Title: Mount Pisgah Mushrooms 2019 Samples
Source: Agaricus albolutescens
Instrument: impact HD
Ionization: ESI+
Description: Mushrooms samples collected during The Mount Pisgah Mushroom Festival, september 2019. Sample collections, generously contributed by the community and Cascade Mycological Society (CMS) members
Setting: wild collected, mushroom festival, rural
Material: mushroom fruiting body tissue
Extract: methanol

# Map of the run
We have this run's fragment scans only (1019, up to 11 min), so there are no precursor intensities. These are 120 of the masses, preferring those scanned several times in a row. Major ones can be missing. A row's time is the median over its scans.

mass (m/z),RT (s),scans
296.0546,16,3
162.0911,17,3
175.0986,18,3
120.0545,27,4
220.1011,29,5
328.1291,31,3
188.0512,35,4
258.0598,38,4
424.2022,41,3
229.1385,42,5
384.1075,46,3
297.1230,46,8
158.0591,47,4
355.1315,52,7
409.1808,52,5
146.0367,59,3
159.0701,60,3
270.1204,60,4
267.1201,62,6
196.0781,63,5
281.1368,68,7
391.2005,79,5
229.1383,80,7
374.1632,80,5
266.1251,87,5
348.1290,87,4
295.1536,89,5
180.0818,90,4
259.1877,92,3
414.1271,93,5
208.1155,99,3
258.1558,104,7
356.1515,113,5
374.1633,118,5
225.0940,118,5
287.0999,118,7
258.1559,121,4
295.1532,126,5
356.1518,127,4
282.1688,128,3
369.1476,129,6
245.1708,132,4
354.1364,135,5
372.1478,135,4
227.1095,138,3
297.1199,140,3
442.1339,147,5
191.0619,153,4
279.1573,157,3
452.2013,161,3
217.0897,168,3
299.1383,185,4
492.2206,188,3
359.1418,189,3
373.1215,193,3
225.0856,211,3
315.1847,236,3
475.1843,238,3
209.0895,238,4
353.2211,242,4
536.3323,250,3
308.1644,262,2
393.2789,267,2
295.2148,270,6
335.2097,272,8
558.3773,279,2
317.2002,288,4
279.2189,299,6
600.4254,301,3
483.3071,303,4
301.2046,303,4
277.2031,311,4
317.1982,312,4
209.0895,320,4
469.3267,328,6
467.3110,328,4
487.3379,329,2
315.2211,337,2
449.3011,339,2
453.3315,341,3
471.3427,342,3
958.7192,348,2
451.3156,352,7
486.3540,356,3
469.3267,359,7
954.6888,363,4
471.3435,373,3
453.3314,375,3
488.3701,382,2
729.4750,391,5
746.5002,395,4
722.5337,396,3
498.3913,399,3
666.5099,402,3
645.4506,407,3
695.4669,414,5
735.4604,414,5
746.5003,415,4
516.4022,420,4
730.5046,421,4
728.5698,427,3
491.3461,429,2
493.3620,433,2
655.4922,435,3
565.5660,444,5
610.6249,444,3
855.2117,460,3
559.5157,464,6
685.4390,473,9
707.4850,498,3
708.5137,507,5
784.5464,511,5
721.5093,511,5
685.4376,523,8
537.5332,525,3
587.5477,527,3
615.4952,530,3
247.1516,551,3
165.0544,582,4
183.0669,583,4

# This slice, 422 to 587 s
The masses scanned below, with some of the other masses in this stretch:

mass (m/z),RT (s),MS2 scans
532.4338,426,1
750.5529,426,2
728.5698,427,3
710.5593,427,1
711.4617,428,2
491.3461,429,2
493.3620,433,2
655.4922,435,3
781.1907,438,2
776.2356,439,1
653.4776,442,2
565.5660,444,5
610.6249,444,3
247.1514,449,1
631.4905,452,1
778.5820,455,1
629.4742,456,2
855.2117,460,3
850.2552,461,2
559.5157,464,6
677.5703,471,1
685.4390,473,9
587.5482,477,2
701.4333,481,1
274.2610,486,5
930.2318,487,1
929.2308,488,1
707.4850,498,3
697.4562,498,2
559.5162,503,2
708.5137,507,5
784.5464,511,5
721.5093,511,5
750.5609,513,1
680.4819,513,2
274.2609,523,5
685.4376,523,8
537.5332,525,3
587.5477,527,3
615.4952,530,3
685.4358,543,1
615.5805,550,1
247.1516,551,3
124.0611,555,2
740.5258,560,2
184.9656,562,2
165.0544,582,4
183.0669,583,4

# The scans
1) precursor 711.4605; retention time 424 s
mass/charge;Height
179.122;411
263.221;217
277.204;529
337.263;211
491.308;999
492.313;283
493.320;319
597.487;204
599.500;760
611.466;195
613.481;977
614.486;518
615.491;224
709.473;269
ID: Precursor loses H3PO4 to 613.481.

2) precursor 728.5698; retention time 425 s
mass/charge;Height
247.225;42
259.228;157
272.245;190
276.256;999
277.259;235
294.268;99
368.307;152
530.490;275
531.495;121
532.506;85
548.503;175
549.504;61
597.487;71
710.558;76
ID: Tentative composition C41H78NO9+. A better scan would help confirm this.

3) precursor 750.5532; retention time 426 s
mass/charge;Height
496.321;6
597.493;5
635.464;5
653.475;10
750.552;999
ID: Ion C41H77NNaO9+, likely [M+Na]+ of C41H77NO9; structure open. Estimated probability 0.83. Likely class: Sphingolipids. A better scan would help confirm this.

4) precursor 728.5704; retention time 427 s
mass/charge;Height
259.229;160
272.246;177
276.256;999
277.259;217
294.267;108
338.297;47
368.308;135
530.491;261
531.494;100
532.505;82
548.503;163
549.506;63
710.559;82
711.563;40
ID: Appears at about the same time as scan 3, and the two masses fit one molecule, C41H77NO9, as [M+Na]+ there and [M+H]+ here. That would make the ion C41H78NO9+.

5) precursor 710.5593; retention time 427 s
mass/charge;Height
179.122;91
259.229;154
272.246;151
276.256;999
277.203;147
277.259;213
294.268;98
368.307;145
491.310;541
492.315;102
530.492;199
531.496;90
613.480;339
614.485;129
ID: Tentative composition C41H76NO8+. A better scan would help confirm this.

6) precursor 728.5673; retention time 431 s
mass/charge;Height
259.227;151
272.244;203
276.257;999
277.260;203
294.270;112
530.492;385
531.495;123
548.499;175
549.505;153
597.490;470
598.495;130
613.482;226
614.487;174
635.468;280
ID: Elutes with scan 3, and the two masses fit one molecule, C41H77NO9, as [M+Na]+ there and [M+H]+ here. So this ion is probably C41H78NO9+.

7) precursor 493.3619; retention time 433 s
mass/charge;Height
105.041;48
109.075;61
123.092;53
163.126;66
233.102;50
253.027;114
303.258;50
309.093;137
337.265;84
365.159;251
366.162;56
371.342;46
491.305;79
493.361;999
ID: By mass alone: 123.092 C7H11N2+.

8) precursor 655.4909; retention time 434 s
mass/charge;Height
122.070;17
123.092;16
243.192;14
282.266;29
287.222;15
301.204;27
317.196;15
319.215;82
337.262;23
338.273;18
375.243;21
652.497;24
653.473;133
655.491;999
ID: By mass alone: 123.092 C7H11N2+.

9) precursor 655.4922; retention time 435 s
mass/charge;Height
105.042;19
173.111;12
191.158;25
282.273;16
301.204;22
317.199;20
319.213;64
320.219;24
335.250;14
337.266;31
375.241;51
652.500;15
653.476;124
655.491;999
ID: Unassigned.

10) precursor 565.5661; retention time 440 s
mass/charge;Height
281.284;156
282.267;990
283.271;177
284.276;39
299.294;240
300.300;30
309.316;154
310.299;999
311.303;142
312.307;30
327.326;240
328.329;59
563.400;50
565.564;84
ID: Tentative formulas, best first: C36H73N2O2+, score 0.32.

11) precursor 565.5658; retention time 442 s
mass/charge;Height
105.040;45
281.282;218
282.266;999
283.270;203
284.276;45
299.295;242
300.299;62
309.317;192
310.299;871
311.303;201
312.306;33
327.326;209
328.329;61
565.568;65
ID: Tentative formulas, best first: C36H73N2O2+, score 0.19.

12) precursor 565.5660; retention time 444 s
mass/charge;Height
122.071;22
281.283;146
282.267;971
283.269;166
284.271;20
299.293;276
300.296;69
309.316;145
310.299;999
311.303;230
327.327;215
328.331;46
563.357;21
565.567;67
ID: Tentative formulas, best first: C36H73N2O2+, score 0.52. Top candidate: [M+H]+ of C36H72N2O2. Assuming C36H73N2O2+: assigned product ions: 327.327 C21H43O2+, 309.316 C21H41O+, 281.283 C19H37O+.

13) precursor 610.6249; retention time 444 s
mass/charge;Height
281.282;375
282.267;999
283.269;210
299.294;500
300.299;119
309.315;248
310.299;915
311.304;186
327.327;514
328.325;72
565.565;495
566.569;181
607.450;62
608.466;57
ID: Precursor loses C2H7N to 565.565. Tentative formulas, best first: C38H80N3O2+, score 0.43.

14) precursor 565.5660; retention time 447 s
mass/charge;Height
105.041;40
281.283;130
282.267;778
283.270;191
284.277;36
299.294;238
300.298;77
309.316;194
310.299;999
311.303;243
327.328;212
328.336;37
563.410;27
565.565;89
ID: Tentative formulas, best first: C36H73N2O2+, score 0.26.

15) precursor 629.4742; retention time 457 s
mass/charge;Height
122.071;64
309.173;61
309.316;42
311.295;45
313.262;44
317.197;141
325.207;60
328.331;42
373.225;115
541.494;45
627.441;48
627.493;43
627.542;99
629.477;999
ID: By mass alone: 122.071 C6H8N3+.

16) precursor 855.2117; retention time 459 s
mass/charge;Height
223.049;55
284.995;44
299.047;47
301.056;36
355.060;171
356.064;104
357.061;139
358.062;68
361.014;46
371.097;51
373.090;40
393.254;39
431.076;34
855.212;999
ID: Tentative composition C42H40NaO18+. Estimated probability 0.88.
Assigned peaks:
m/z 301.056 C12H13O9+
m/z 357.061 C18H13O8+
m/z 371.097 C16H19O10+
m/z 431.076 C24H15O8+
m/z 855.212 precursor

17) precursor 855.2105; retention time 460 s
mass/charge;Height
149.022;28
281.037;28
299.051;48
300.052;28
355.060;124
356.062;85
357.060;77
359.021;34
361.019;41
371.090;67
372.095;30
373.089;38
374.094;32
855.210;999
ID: Tentative composition C42H40NaO18+. A better scan would help confirm this. Estimated probability 0.80.
Assigned peaks:
m/z 149.022 C6H6NaO3+
m/z 299.051 C14H12NaO6+
m/z 359.021 C11H12NaO12+
m/z 361.019 C16H9O10+
m/z 373.089 C17H18NaO8+
m/z 374.094 C26H14O3+•
m/z 855.210 precursor

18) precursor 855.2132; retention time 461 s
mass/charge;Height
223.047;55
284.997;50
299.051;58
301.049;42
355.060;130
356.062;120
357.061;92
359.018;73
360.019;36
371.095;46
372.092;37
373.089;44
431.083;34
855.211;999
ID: Composition C42H40NaO18+; not identified further. A better scan would help confirm this. Estimated probability 0.90.
Assigned peaks:
m/z 299.051 C14H12NaO6+
m/z 357.061 C18H13O8+
m/z 373.089 C17H18NaO8+
m/z 855.211 precursor

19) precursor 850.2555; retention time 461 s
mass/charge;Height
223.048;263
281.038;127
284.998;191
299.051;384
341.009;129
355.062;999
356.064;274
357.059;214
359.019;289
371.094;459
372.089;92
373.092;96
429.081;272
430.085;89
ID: Tentative composition C42H44NO18+. Another ion of the same compound would help confirm this. Estimated probability 0.90.
Assigned peaks:
m/z 223.048 C10H9NO5+•
m/z 357.059 C18H13O8+
m/z 373.092 C19H17O8+
m/z 429.081 C21H17O10+

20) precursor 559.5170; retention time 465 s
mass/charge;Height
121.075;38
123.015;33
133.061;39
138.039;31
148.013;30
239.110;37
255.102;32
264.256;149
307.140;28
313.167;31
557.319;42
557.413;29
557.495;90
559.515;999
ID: By mass alone: 121.075 C7H9N2+.

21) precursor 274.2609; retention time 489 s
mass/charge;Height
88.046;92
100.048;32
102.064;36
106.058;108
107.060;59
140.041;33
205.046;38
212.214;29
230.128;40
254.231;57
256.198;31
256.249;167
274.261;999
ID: Precursor loses H2O to 256.249.

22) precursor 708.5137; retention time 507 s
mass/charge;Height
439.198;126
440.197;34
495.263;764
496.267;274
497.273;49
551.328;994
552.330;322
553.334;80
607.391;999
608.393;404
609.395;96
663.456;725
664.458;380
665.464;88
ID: Precursor loses C2H7N to 663.456. Tentative formulas, best first: C44H71NO4P+, score 0.13.

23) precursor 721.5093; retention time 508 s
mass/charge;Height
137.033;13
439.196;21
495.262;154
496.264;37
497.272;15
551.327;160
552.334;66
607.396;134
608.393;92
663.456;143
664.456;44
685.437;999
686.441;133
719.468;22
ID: Tentative composition C44H70N2O4P+. Another ion of the same compound would help confirm this. Some main peaks are unassigned, so the spectrum may be mixed.

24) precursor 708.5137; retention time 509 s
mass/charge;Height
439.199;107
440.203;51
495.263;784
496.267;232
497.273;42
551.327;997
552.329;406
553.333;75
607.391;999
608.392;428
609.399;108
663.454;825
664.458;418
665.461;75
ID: Precursor loses C2H7N to 663.454. Tentative formulas, best first: C37H76NO7P2+, score 0.10.

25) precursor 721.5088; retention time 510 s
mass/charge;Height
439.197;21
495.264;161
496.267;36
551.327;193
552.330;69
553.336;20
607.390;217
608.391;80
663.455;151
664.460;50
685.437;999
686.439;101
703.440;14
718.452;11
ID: Tentative composition C44H70N2O4P+. Another ion of the same compound would help confirm this. Some main peaks are unassigned, so the spectrum may be mixed.

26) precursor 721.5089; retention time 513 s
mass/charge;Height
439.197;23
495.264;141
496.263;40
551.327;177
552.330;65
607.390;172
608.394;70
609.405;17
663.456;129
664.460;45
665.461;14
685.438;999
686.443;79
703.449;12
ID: Tentative composition C44H70N2O4P+. Another ion of the same compound would help confirm this. Some main peaks are unassigned, so the spectrum may be mixed.

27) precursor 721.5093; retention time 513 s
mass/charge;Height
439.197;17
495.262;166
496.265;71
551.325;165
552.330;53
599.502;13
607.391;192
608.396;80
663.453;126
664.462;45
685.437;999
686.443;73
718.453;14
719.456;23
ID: Tentative composition C44H70N2O4P+. Another ion of the same compound would help confirm this. Some main peaks are unassigned, so the spectrum may be mixed.

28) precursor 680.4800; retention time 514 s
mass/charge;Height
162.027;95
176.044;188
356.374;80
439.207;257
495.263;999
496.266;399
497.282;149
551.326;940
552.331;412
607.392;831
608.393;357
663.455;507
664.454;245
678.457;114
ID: [M+NH4]+ of C42H63O4P, probably Tris(2,4-di-tert-butylphenyl)phosphate, CC(C)(C)c1ccc(OP(=O)(Oc2ccc(C(C)(C)C)cc2C(C)(C)C)Oc2ccc(C(C)(C)C)cc2C(C)(C)C)c(C(C)(C)C)c1. Estimated probability 0.75. Likely class: Organic phosphoric acids and derivatives. A better scan would help confirm this.
Assigned peaks:
m/z 495.263 C30H40O4P+
m/z 497.282 C30H42O4P+
m/z 551.326 C34H48O4P+
m/z 607.392 C38H56O4P+ (C4H11N lost)
m/z 663.455 C42H64O4P+ (NH3 lost)
Chance of each structure for C42H63O4P [M+NH4]+:
Tris(2,4-di-tert-butylphenyl)phosphate, CC(C)(C)c1ccc(OP(=O)(Oc2ccc(C(C)(C)C)cc2C(C)(C)C)Oc2ccc(C(C)(C)C)cc2C(C)(C)C)c(C(C)(C)C)c1: 0.75
other: 0.25

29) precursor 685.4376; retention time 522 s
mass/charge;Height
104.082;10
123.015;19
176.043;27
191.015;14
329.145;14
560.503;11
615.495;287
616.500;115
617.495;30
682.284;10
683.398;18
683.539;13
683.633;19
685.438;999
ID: Tentative composition C42H63NaO4P+. Another ion of the same compound would help confirm this.

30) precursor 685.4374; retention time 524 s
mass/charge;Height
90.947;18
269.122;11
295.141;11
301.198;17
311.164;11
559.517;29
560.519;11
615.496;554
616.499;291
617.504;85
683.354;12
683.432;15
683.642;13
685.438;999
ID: Tentative composition C42H63NaO4P+. Another ion of the same compound would help confirm this.

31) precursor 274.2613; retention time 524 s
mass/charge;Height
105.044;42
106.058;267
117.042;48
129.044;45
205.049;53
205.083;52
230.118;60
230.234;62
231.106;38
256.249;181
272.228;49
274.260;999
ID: Unassigned.

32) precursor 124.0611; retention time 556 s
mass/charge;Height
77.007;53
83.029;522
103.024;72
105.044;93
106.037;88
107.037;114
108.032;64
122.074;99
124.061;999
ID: Tentative composition C3H10NO4+. A better scan would help confirm this.

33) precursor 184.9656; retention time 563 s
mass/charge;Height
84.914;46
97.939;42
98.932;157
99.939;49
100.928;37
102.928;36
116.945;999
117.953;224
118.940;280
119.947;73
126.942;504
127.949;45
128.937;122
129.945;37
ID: Reads as inorganic or metal-containing ion. Estimated probability 0.80.

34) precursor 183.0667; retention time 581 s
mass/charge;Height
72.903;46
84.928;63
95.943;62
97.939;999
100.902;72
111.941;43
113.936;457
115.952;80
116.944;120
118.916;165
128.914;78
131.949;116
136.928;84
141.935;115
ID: Reads as inorganic or metal-containing ion. Estimated probability 0.80.

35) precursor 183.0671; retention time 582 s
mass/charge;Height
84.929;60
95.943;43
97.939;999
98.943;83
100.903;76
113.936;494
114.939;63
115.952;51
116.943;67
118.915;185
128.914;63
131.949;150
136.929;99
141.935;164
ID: Reads as inorganic or metal-containing ion. Estimated probability 0.80.

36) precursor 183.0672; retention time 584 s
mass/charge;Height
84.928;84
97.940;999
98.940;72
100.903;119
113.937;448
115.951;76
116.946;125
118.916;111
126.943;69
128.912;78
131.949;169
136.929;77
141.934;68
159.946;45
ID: Reads as inorganic or metal-containing ion. Estimated probability 0.80.

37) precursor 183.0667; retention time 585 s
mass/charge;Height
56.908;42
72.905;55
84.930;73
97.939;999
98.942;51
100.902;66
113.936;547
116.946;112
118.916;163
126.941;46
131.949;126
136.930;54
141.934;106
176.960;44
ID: Reads as inorganic or metal-containing ion. Estimated probability 0.80.

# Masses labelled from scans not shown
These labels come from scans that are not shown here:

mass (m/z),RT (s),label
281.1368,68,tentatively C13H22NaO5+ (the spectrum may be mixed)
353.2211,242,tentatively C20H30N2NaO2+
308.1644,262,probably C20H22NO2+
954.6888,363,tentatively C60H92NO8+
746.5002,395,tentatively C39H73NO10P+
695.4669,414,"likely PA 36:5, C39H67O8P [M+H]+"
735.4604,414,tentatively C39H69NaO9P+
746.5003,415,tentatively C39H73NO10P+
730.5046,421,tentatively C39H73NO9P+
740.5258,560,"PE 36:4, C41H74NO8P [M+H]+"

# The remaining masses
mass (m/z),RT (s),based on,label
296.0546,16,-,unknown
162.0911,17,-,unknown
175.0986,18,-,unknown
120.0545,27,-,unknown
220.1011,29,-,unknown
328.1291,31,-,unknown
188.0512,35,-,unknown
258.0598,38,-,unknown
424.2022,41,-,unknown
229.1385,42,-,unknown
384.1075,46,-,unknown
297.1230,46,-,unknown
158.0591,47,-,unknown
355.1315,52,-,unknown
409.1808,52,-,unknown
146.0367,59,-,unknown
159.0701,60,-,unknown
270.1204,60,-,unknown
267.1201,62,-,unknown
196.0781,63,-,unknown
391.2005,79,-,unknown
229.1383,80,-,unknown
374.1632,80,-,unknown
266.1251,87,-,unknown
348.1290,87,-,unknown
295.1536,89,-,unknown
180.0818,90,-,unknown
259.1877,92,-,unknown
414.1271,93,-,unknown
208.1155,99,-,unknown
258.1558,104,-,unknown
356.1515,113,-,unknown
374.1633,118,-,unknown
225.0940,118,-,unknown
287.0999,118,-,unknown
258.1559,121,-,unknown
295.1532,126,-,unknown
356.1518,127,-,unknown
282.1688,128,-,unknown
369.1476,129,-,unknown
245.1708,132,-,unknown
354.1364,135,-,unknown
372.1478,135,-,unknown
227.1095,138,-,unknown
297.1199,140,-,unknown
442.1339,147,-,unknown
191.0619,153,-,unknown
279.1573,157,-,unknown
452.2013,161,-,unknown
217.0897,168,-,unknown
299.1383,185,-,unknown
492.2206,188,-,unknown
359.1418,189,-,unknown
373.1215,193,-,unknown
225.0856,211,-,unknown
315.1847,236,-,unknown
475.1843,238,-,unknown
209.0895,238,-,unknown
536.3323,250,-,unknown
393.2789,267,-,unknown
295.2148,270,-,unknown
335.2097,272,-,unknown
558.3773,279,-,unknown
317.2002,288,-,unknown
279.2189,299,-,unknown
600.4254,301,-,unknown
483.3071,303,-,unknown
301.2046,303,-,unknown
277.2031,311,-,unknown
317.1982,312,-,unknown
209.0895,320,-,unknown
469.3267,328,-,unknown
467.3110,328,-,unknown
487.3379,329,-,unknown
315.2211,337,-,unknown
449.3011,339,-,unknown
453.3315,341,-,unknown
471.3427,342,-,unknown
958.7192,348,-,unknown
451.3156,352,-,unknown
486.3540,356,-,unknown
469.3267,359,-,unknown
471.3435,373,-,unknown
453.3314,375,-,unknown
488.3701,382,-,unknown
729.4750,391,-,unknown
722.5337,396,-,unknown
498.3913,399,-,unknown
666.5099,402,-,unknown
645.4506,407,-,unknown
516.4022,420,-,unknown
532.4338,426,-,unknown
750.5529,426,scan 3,probably C41H77NO9 [M+Na]+
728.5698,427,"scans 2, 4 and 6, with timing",probably [M+H]+ of the molecule that gives 750.5529 (C41H77NO9)
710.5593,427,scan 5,tentatively C41H76NO8+
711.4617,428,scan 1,unknown
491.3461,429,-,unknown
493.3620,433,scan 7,unknown
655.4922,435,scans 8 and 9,unknown
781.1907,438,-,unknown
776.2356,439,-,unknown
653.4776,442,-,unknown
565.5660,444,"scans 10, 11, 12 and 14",unknown
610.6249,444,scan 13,unknown
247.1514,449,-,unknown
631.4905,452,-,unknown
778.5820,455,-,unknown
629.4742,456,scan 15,unknown
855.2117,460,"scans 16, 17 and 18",tentatively C42H40NaO18+
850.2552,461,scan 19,tentatively C42H44NO18+
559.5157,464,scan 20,unknown
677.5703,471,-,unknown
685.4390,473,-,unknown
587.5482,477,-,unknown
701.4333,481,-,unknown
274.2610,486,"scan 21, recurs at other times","unknown (perhaps background, or a peak's tail)"
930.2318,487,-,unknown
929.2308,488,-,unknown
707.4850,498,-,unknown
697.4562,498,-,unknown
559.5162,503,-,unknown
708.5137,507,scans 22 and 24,unknown
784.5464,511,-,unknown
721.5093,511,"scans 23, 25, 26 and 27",tentatively C44H70N2O4P+ (the spectrum may be mixed)
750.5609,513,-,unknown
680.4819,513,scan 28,"likely Tris(2,4-di-tert-butylphenyl)phosphate, C42H63O4P [M+NH4]+, usually a lab contaminant"
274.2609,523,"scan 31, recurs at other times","unknown (perhaps background, or a peak's tail)"
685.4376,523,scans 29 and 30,tentatively C42H63NaO4P+
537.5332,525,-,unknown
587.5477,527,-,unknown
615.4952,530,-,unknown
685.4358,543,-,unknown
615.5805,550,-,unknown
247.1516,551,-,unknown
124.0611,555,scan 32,tentatively C3H10NO4+
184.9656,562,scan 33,probably an inorganic or metal-containing ion
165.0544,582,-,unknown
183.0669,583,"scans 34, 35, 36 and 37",probably an inorganic or metal-containing ion

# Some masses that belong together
- At 426 s, 2 masses probably come from one molecule, C41H77NO9: 750.5529 [M+Na]+ and 728.5698 [M+H]+.